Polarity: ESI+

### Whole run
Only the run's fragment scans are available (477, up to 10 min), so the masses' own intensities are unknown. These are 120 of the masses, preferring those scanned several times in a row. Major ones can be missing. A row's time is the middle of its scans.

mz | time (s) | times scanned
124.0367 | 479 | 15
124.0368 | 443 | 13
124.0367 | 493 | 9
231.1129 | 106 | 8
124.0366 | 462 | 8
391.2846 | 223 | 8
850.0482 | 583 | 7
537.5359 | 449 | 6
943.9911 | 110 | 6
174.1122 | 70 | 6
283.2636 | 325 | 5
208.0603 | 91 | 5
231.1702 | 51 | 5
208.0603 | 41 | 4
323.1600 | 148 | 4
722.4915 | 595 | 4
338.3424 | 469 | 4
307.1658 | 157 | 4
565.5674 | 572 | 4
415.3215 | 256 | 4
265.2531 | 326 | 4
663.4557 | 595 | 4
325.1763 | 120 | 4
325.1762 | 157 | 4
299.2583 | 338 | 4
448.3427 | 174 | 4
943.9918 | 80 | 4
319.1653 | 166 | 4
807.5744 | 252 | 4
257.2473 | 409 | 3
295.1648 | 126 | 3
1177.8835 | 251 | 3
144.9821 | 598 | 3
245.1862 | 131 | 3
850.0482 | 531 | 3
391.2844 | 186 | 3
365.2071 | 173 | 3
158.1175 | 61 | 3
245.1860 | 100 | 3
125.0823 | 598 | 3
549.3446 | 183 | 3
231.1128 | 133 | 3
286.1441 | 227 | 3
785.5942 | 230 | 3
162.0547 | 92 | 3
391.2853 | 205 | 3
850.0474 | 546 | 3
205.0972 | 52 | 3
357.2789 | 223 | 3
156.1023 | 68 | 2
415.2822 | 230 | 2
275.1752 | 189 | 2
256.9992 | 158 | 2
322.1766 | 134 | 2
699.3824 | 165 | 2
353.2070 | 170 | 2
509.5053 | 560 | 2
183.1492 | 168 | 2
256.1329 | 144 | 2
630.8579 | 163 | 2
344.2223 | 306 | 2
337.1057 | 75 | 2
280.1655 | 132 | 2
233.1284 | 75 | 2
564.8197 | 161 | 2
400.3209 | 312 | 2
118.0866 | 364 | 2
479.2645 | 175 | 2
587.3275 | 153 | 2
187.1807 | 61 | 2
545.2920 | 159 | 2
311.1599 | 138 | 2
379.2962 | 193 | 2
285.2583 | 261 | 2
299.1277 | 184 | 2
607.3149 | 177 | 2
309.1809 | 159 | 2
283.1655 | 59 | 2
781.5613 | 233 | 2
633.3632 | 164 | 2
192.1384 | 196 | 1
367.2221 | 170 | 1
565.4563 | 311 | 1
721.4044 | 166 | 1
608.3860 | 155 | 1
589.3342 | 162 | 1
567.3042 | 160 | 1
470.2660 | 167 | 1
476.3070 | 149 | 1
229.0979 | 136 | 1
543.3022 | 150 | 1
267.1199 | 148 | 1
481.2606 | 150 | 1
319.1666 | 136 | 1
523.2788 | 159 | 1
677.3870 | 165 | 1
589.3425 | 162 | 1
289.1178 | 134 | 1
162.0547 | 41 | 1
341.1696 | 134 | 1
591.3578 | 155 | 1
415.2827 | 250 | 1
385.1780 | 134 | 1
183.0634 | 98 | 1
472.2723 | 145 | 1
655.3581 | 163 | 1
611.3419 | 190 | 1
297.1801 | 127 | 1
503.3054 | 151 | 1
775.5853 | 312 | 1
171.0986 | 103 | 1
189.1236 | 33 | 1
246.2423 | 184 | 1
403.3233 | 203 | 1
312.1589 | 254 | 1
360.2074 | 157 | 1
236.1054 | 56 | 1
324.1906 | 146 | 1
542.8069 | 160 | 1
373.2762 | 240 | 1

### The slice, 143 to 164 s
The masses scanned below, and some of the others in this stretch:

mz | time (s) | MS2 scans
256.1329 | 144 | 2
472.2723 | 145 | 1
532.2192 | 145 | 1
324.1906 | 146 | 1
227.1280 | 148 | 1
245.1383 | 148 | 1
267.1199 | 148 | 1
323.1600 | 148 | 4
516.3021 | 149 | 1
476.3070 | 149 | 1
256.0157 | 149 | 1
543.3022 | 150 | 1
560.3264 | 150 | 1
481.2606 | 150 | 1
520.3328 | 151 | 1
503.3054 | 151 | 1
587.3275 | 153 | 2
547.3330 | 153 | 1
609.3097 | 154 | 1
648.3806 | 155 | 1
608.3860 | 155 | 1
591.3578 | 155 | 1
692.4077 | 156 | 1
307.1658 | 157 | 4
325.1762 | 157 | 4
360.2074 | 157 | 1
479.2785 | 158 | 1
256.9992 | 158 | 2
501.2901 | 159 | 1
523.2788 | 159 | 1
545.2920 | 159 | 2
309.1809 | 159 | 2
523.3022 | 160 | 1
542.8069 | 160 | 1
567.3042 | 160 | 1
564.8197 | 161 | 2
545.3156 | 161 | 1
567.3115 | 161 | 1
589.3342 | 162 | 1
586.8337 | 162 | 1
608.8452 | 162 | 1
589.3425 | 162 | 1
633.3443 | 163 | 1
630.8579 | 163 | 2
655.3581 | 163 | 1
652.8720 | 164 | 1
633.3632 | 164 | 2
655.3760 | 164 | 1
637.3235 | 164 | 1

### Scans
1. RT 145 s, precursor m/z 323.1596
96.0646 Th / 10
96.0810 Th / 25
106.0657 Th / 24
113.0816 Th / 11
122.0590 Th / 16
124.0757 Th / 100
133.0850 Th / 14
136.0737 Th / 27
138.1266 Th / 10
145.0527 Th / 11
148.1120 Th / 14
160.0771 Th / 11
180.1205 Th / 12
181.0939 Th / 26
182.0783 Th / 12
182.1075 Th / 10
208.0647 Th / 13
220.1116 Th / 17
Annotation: Ion C16H23N2O5+, likely [M+H]+ of C16H22N2O5; structure open. A better scan would help confirm this. Confidence 0.75.
Assigned peaks: m/z 148.1120 C10H14N+ (C6H9NO5 lost); m/z 145.0527 C9H7NO+•; m/z 138.1266 C9H16N+ (C7H7NO5 lost); m/z 133.0850 C6H13O3+ (C10H10N2O2 lost); m/z 124.0757 C7H10NO+ (C9H13NO4 lost); m/z 122.0590 C7H8NO+; m/z 106.0657 C7H8N+; m/z 96.0810 C6H10N+

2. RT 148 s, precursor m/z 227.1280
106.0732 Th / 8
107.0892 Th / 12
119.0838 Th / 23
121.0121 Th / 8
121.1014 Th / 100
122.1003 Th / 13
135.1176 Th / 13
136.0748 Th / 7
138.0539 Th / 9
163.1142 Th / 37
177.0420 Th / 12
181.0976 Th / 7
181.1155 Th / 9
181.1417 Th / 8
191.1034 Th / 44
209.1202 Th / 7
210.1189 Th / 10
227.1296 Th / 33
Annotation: Ion C12H19O4+, likely [M+H]+ of C12H18O4; structure open.

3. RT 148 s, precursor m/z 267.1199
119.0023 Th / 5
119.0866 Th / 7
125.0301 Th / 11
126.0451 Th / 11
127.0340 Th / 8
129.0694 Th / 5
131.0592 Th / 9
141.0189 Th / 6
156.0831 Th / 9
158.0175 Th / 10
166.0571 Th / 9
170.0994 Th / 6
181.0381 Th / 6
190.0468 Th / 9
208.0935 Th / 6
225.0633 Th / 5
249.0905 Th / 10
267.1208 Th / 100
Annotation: Ion formula probably C12H20NaO5+. Another ion of the same compound would help confirm this.

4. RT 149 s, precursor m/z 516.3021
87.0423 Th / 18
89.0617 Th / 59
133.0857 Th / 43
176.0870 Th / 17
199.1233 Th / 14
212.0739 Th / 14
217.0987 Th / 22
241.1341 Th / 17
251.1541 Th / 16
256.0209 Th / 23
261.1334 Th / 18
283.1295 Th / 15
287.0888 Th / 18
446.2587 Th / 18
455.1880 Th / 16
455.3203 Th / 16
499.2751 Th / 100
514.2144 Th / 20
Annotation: Losses from the precursor: NH3 to 499.2751. No formula scored well. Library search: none.

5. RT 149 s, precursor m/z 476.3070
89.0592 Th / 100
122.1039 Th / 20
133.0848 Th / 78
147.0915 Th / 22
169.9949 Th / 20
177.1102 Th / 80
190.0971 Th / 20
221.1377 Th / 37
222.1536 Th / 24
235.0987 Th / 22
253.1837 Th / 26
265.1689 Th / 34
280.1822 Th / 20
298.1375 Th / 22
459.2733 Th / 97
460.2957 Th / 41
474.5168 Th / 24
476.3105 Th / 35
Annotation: Ion formula probably C20H46NO11+. A better scan would help confirm this. Much of the strong signal is not assigned to this ion.

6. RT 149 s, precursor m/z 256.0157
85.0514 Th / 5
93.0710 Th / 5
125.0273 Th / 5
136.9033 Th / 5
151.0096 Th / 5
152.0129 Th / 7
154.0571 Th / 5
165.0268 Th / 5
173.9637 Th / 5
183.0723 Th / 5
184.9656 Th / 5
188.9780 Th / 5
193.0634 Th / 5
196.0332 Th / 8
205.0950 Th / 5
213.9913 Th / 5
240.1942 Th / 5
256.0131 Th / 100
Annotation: Ion formula probably C9H8Cl2N5+.

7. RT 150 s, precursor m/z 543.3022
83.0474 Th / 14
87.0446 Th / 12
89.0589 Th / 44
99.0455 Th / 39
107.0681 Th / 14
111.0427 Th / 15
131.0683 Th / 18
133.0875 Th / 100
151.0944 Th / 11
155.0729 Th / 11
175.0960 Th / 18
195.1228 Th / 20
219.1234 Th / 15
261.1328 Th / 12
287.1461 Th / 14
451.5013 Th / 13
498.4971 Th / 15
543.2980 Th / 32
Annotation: By mass alone: 89.0589 C4H9O2+, 87.0446 C4H7O2+. Commonly read as 89.0589 (polyethylene glycol unit), though other structures fit. No formula scored well. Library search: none.

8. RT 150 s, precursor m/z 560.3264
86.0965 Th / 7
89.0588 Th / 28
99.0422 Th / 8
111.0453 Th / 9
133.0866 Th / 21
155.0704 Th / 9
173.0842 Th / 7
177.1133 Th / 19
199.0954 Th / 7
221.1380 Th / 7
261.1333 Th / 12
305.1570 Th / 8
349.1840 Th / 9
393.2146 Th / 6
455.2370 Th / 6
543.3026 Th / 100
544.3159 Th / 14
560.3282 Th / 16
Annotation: Ion formula probably C24H50NO13+. Confidence 0.54.
Assigned peaks: m/z 560.3282 precursor; m/z 543.3026 C24H47O13+ (NH3 lost); m/z 261.1333 C12H21O6+; m/z 221.1380 C10H21O5+; m/z 199.0954 C10H15O4+; m/z 155.0704 C8H11O3+; m/z 133.0866 C6H13O3+; m/z 89.0588 C4H9O2+

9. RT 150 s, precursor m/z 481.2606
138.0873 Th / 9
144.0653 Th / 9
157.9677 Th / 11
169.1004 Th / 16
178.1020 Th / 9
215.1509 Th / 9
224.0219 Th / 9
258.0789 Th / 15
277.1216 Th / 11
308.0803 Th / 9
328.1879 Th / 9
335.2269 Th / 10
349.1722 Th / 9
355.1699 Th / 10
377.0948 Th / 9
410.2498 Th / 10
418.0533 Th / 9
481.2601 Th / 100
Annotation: Ion formula probably C20H42NaO11+. Another ion of the same compound would help confirm this.

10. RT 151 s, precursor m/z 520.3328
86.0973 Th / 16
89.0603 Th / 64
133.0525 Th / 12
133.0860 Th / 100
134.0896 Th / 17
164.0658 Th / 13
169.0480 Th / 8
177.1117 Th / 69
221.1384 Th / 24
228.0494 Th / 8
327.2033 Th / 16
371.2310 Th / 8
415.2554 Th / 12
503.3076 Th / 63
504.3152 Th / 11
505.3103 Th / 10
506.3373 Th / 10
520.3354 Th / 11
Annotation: [M+NH4]+ of C22H46O12, probably undecaethylene glycol, OCCOCCOCCOCCOCCOCCOCCOCCOCCOCCOCCO. Confidence 0.86. Class: Organooxygen compounds.
Assigned peaks: m/z 520.3354 precursor; m/z 503.3076 C22H47O12+ (NH3 lost); m/z 228.0494 C9H10NO6+; m/z 221.1384 C10H21O5+ (*CCOCCOCCOCCOCCO); m/z 177.1117 C8H17O4+ (*CCOCCOCCOCCO); m/z 133.0860 C6H13O3+ (*CCOCCOCCO); m/z 89.0603 C4H9O2+ (*CCOCCO)
Possible structures for C22H46O12 [M+NH4]+ (probability): undecaethylene glycol, OCCOCCOCCOCCOCCOCCOCCOCCOCCOCCOCCO (86%); other (14%)

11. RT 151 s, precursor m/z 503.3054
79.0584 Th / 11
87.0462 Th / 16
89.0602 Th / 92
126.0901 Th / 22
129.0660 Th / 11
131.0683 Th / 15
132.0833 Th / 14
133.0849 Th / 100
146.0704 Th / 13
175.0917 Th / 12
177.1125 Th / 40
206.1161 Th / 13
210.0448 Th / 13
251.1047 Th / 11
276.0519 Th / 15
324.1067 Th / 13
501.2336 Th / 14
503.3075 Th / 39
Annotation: Appears at about the same time as scan 10, and the two masses fit one molecule, C22H46O12, as [M+NH4]+ there and [M+H]+ here. [M+H]+ of C22H46O12, probably undecaethylene glycol, OCCOCCOCCOCCOCCOCCOCCOCCOCCOCCOCCO. Confidence 0.85. Class: Organooxygen compounds.
Assigned peaks: m/z 503.3075 precursor; m/z 251.1047 C17H15O2+; m/z 177.1125 C8H17O4+ (*CCOCCOCCOCCO); m/z 133.0849 C6H13O3+ (*CCOCCOCCO); m/z 89.0602 C4H9O2+ (*CCOCCO)
Possible structures for C22H46O12 [M+H]+ (probability): undecaethylene glycol, OCCOCCOCCOCCOCCOCCOCCOCCOCCOCCOCCO (85%); other (15%)

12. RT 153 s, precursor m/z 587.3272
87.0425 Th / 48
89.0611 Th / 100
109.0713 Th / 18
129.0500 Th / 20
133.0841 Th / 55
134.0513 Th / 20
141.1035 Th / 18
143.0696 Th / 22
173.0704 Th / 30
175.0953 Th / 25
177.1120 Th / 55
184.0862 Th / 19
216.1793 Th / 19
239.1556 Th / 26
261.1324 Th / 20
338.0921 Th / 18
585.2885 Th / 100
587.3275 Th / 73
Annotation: Ion formula probably C26H51O14+. A better scan would help confirm this. Much of the strong signal is not assigned to this ion.

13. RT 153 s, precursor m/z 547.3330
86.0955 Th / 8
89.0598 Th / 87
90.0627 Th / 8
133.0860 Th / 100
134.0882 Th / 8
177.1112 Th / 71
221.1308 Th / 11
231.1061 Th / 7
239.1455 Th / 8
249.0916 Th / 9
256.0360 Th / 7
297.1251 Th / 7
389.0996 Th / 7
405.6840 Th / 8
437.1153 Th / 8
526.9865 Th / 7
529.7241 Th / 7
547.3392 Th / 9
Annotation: [M+H]+ of C24H50O13, probably dodecaethylene glycol, OCCOCCOCCOCCOCCOCCOCCOCCOCCOCCOCCOCCO. Confidence 0.81.
Assigned peaks: m/z 249.0916 C17H13O2+; m/z 221.1308 C17H17+; m/z 177.1112 C8H17O4+ (*CCOCCOCCOCCO); m/z 133.0860 C6H13O3+ (*CCOCCOCCO); m/z 89.0598 C4H9O2+ (*CCOCCO)
Possible structures for C24H50O13 [M+H]+ (probability): dodecaethylene glycol, OCCOCCOCCOCCOCCOCCOCCOCCOCCOCCOCCOCCO (81%); other (19%)

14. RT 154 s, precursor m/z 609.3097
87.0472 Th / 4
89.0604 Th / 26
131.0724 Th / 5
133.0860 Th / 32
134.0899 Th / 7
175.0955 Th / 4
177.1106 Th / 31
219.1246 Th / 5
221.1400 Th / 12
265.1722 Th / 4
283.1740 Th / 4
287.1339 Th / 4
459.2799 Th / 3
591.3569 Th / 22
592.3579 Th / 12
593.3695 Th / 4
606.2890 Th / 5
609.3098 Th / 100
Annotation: Ion formula probably C26H50NaO14+. Another ion of the same compound would help confirm this.

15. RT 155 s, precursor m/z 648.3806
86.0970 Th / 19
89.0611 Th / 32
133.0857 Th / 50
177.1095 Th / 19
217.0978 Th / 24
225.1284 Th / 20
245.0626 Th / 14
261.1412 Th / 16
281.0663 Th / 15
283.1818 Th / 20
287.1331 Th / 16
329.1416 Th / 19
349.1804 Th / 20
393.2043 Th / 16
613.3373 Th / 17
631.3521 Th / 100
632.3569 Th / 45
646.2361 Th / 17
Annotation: Ion C28H58NO15+, likely [M+NH4]+ of C28H54O15; structure open. A better scan would help confirm this. Confidence 0.88.
Assigned peaks: m/z 631.3521 C28H55O15+ (NH3 lost); m/z 349.1804 C23H25O3+; m/z 287.1331 C10H23O9+; m/z 281.0663 C13H13O7+; m/z 225.1284 C16H17O+; m/z 133.0857 C6H13O3+
Possible structures for C28H54O15 [M+NH4]+ (probability): OCCOCCOCCOCCOCCOCCOC1COC2C(OCCOCCOCCOCCOCCO)COC12 (in silico) (7%); O=C(O)CCCCC(=O)OCCOCCOCCOCCOCCOCCOCCOCCOCCOCCOCCO (4%); other (89%)

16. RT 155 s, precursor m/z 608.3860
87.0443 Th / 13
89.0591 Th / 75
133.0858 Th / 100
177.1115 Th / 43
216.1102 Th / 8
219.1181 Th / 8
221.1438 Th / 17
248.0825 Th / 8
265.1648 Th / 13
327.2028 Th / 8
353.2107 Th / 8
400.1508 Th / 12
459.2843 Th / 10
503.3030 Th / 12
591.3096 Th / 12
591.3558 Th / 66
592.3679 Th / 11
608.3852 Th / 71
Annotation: [M+NH4]+ of C26H54O14, probably HO-PEG13-OH, OCCOCCOCCOCCOCCOCCOCCOCCOCCOCCOCCOCCOCCO. Confidence 0.82. Class: Organooxygen compounds.
Assigned peaks: m/z 608.3852 precursor; m/z 591.3558 C26H55O14+ (NH3 lost); m/z 503.3030 C22H47O12+ (*OCCOCCOCCOCCOCCOCCOCCOCCOCCOCCOCCO); m/z 327.2028 C14H31O8+ (*OCCOCCOCCOCCOCCOCCOCCO); m/z 265.1648 C12H25O6+ (*CCOCCOCCOCCOCCOCCO); m/z 219.1181 C17H15+; m/z 177.1115 C8H17O4+ (*CCOCCOCCOCCO); m/z 133.0858 C6H13O3+ (*CCOCCOCCO); m/z 89.0591 C4H9O2+ (*CCOCCO); m/z 87.0443 C4H7O2+
Possible structures for C26H54O14 [M+NH4]+ (probability): HO-PEG13-OH, OCCOCCOCCOCCOCCOCCOCCOCCOCCOCCOCCOCCOCCO (82%); other (18%)

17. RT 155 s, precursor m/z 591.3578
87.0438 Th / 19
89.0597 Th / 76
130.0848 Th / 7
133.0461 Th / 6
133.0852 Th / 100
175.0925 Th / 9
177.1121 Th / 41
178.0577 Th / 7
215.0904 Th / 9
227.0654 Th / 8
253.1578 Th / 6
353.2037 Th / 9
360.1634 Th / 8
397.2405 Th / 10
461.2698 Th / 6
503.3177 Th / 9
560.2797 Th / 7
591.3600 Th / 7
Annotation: Appears at about the same time as scan 16, and the two masses fit one molecule, C26H54O14, as [M+NH4]+ there and [M+H]+ here. [M+H]+ of C26H54O14, probably HO-PEG13-OH, OCCOCCOCCOCCOCCOCCOCCOCCOCCOCCOCCOCCOCCO. Confidence 0.85. Class: Organooxygen compounds.
Assigned peaks: m/z 591.3600 precursor; m/z 397.2405 C18H37O9+ (*CCOCCOCCOCCOCCOCCOCCOCCOCCO); m/z 253.1578 C18H21O+; m/z 215.0904 C10H15O5+; m/z 177.1121 C8H17O4+ (*CCOCCOCCOCCO); m/z 133.0852 C6H13O3+ (*CCOCCOCCO); m/z 89.0597 C4H9O2+ (*CCOCCO); m/z 87.0438 C4H7O2+
Possible structures for C26H54O14 [M+H]+ (probability): HO-PEG13-OH, OCCOCCOCCOCCOCCOCCOCCOCCOCCOCCOCCOCCOCCO (85%); other (15%)

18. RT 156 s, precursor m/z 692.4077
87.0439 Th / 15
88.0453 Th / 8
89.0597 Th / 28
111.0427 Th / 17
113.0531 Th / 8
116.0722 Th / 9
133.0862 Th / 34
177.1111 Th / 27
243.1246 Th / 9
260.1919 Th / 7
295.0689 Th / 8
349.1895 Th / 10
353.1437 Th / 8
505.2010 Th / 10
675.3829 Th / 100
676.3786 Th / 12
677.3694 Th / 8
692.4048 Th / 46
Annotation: Losses from the precursor: NH3 to 675.3829. By mass alone: 133.0862 C6H13O3+, 89.0597 C4H9O2+, 87.0439 C4H7O2+. Commonly read as 133.0862 (polyethylene glycol unit), 89.0597 (polyethylene glycol unit), though other structures fit. Tentative formulas, best first: C34H59N3NaO10+ 0.35. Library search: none.

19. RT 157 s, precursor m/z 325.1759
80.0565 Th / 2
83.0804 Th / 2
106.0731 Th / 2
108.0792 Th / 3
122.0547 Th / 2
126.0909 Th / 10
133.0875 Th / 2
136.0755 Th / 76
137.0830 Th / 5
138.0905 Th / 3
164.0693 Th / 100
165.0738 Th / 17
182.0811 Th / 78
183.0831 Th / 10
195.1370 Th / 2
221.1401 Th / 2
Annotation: Ion C16H25N2O5+, likely [M+H]+ of C16H24N2O5; structure open. A better scan would help confirm this. Confidence 0.73.
Assigned peaks: m/z 182.0811 C9H12NO3+ (C7H13NO2 lost); m/z 164.0693 C9H10NO2+ (C7H15NO3 lost); m/z 136.0755 C8H10NO+ (C8H15NO4 lost); m/z 126.0909 C7H12NO+ (C9H13NO4 lost)

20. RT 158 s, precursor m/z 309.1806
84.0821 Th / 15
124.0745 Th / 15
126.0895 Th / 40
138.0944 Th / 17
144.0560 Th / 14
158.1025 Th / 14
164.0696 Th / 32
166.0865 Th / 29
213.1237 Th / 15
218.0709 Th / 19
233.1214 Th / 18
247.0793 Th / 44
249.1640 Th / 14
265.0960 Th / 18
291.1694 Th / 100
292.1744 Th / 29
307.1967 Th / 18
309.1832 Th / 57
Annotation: Losses from the precursor: H2O to 291.1694. No formula scored well. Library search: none.

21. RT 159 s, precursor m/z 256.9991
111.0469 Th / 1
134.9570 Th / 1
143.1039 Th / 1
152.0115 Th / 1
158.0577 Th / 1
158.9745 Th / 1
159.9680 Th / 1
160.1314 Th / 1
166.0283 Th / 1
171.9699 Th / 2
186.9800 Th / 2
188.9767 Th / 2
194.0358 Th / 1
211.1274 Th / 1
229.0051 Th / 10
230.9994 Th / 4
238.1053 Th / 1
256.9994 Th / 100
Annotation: Ion formula probably C9H7Cl2N4O+. A better scan would help confirm this.

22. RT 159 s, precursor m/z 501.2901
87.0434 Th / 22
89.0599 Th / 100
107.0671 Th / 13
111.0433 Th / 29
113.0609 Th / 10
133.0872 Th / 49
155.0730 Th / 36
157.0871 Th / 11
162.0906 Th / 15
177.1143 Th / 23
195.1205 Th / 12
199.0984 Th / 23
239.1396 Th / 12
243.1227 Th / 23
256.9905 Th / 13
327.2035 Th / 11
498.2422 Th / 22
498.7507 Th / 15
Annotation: Ion formula probably C22H45O12+. A better scan would help confirm this.

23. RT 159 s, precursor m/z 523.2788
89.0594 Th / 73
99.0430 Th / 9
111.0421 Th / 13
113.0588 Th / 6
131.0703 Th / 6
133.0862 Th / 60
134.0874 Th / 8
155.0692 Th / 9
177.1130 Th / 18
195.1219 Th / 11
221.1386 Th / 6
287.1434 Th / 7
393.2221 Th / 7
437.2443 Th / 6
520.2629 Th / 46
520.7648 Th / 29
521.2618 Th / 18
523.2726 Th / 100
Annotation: By mass alone: 133.0862 C6H13O3+, 89.0594 C4H9O2+. Commonly read as 133.0862 (polyethylene glycol unit), 89.0594 (polyethylene glycol unit), though other structures fit. No formula scored well. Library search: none.

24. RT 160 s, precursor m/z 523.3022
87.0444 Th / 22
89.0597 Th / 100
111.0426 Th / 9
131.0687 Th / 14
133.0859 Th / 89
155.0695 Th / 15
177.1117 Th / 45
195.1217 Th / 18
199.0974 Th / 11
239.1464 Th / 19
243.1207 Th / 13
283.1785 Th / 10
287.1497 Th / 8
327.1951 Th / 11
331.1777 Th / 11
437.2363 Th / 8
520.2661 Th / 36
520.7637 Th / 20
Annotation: By mass alone: 89.0597 C4H9O2+, 87.0444 C4H7O2+. Commonly read as 89.0597 (polyethylene glycol unit), though other structures fit. No formula scored well. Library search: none.

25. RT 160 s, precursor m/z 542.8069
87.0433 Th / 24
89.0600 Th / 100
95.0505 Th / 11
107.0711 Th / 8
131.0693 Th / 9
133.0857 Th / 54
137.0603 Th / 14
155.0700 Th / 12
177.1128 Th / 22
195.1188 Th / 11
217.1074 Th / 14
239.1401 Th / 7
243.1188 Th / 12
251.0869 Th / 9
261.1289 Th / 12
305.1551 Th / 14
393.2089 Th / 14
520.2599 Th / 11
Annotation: By mass alone: 107.0711 C4H11O3+, 89.0600 C4H9O2+, 87.0433 C4H7O2+. Commonly read as 89.0600 (polyethylene glycol unit), though other structures fit. No formula scored well. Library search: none.

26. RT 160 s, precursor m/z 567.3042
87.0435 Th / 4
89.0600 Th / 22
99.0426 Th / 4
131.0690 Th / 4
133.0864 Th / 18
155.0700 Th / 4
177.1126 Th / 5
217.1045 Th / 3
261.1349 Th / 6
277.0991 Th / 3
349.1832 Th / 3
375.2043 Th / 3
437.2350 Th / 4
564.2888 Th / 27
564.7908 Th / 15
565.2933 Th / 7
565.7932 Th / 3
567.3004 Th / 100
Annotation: By mass alone: 133.0864 C6H13O3+, 89.0600 C4H9O2+, 87.0435 C4H7O2+. Commonly read as 133.0864 (polyethylene glycol unit), 89.0600 (polyethylene glycol unit), though other structures fit. No formula scored well. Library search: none.

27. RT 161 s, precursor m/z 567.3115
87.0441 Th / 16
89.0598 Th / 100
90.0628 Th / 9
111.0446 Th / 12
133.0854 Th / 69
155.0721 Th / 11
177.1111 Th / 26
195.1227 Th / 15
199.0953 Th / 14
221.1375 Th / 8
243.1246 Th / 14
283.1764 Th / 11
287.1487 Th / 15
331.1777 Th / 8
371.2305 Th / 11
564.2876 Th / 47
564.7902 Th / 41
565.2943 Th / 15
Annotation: By mass alone: 111.0446 C6H7O2+, 89.0598 C4H9O2+, 87.0441 C4H7O2+. Commonly read as 89.0598 (polyethylene glycol unit), though other structures fit. No formula scored well. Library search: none.

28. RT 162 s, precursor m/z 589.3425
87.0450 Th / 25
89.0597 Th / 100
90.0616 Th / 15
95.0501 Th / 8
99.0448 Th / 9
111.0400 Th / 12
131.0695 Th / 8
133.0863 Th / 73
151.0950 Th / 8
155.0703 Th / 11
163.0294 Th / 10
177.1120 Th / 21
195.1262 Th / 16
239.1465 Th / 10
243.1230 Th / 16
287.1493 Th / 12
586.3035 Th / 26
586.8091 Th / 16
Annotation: Ion formula probably C26H53O14+. A better scan would help confirm this. Confidence 0.68.
Assigned peaks: m/z 287.1493 C14H23O6+; m/z 243.1230 C12H19O5+; m/z 177.1120 C8H17O4+; m/z 155.0703 C8H11O3+; m/z 133.0863 C6H13O3+; m/z 131.0695 C6H11O3+; m/z 99.0448 C5H7O2+; m/z 95.0501 C6H7O+; m/z 89.0597 C4H9O2+; m/z 87.0450 C4H7O2+

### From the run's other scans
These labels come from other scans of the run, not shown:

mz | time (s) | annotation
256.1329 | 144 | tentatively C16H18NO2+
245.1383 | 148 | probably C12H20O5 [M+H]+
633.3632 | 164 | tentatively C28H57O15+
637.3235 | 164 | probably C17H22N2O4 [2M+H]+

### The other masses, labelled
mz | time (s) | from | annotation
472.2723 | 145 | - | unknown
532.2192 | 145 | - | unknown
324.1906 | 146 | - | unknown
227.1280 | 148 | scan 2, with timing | probably [M+H-H2O]+ of the molecule that gives 245.1383 (C12H20O5)
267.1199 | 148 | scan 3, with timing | probably [M+Na]+ of the molecule that gives 245.1383 (C12H20O5)
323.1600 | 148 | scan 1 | probably C16H22N2O5 [M+H]+
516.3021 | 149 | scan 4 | unknown
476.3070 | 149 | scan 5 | tentatively C20H46NO11+ (the spectrum may be mixed)
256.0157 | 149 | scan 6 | tentatively C9H8Cl2N5+
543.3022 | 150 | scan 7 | unknown
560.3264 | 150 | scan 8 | tentatively C24H50NO13+
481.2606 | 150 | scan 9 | tentatively C20H42NaO11+
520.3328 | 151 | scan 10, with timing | probably [M+NH4]+ of the molecule that gives 503.3054 (likely undecaethylene glycol), usually a lab contaminant
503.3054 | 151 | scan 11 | likely undecaethylene glycol, C22H46O12 [M+H]+, usually a lab contaminant
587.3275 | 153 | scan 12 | tentatively C26H51O14+ (the spectrum may be mixed)
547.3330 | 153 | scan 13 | likely dodecaethylene glycol, C24H50O13 [M+H]+, usually a lab contaminant
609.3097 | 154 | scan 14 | tentatively C26H50NaO14+
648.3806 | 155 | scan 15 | probably C28H54O15 [M+NH4]+
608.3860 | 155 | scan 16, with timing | probably [M+NH4]+ of the molecule that gives 591.3578 (likely HO-PEG13-OH), usually a lab contaminant
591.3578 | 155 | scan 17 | likely HO-PEG13-OH, C26H54O14 [M+H]+, usually a lab contaminant
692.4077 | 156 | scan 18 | unknown
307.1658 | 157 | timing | probably [M+H-H2O]+ of the molecule that gives 325.1762 (C16H24N2O5)
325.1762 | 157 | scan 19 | probably C16H24N2O5 [M+H]+
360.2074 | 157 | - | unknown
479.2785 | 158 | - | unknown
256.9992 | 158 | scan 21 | tentatively C9H7Cl2N4O+
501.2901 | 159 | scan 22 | tentatively C22H45O12+
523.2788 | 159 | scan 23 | unknown
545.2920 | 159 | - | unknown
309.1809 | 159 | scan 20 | unknown
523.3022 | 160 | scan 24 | unknown
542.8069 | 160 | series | likely an ethoxylated polymer, one of a series 44.026 Da apart in neutral mass
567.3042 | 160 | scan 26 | unknown
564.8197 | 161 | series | likely an ethoxylated polymer, one of a series 44.026 Da apart in neutral mass
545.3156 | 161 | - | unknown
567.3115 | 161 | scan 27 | unknown
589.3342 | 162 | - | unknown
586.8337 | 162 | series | likely an ethoxylated polymer, one of a series 44.026 Da apart in neutral mass
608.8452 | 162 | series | likely an ethoxylated polymer, one of a series 44.026 Da apart in neutral mass
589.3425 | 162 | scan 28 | tentatively C26H53O14+
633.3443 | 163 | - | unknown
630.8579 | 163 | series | likely an ethoxylated polymer, one of a series 44.026 Da apart in neutral mass
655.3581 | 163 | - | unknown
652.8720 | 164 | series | likely an ethoxylated polymer, one of a series 44.026 Da apart in neutral mass
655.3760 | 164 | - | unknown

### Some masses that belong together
- At 148 s, 3 masses probably come from one molecule, C12H20O5: 245.1383 [M+H]+, 267.1199 [M+Na]+ and 227.1280 [M+H-H2O]+.
- At 151 s, 2 masses probably come from one molecule, likely undecaethylene glycol (C22H46O12), usually a lab contaminant: 503.3054 [M+H]+ and 520.3328 [M+NH4]+.
- At 155 s, 2 masses probably come from one molecule, likely HO-PEG13-OH (C26H54O14), usually a lab contaminant: 591.3578 [M+H]+ and 608.3860 [M+NH4]+.
- At 157 s, 2 masses probably come from one molecule, C16H24N2O5: 325.1762 [M+H]+ and 307.1658 [M+H-H2O]+.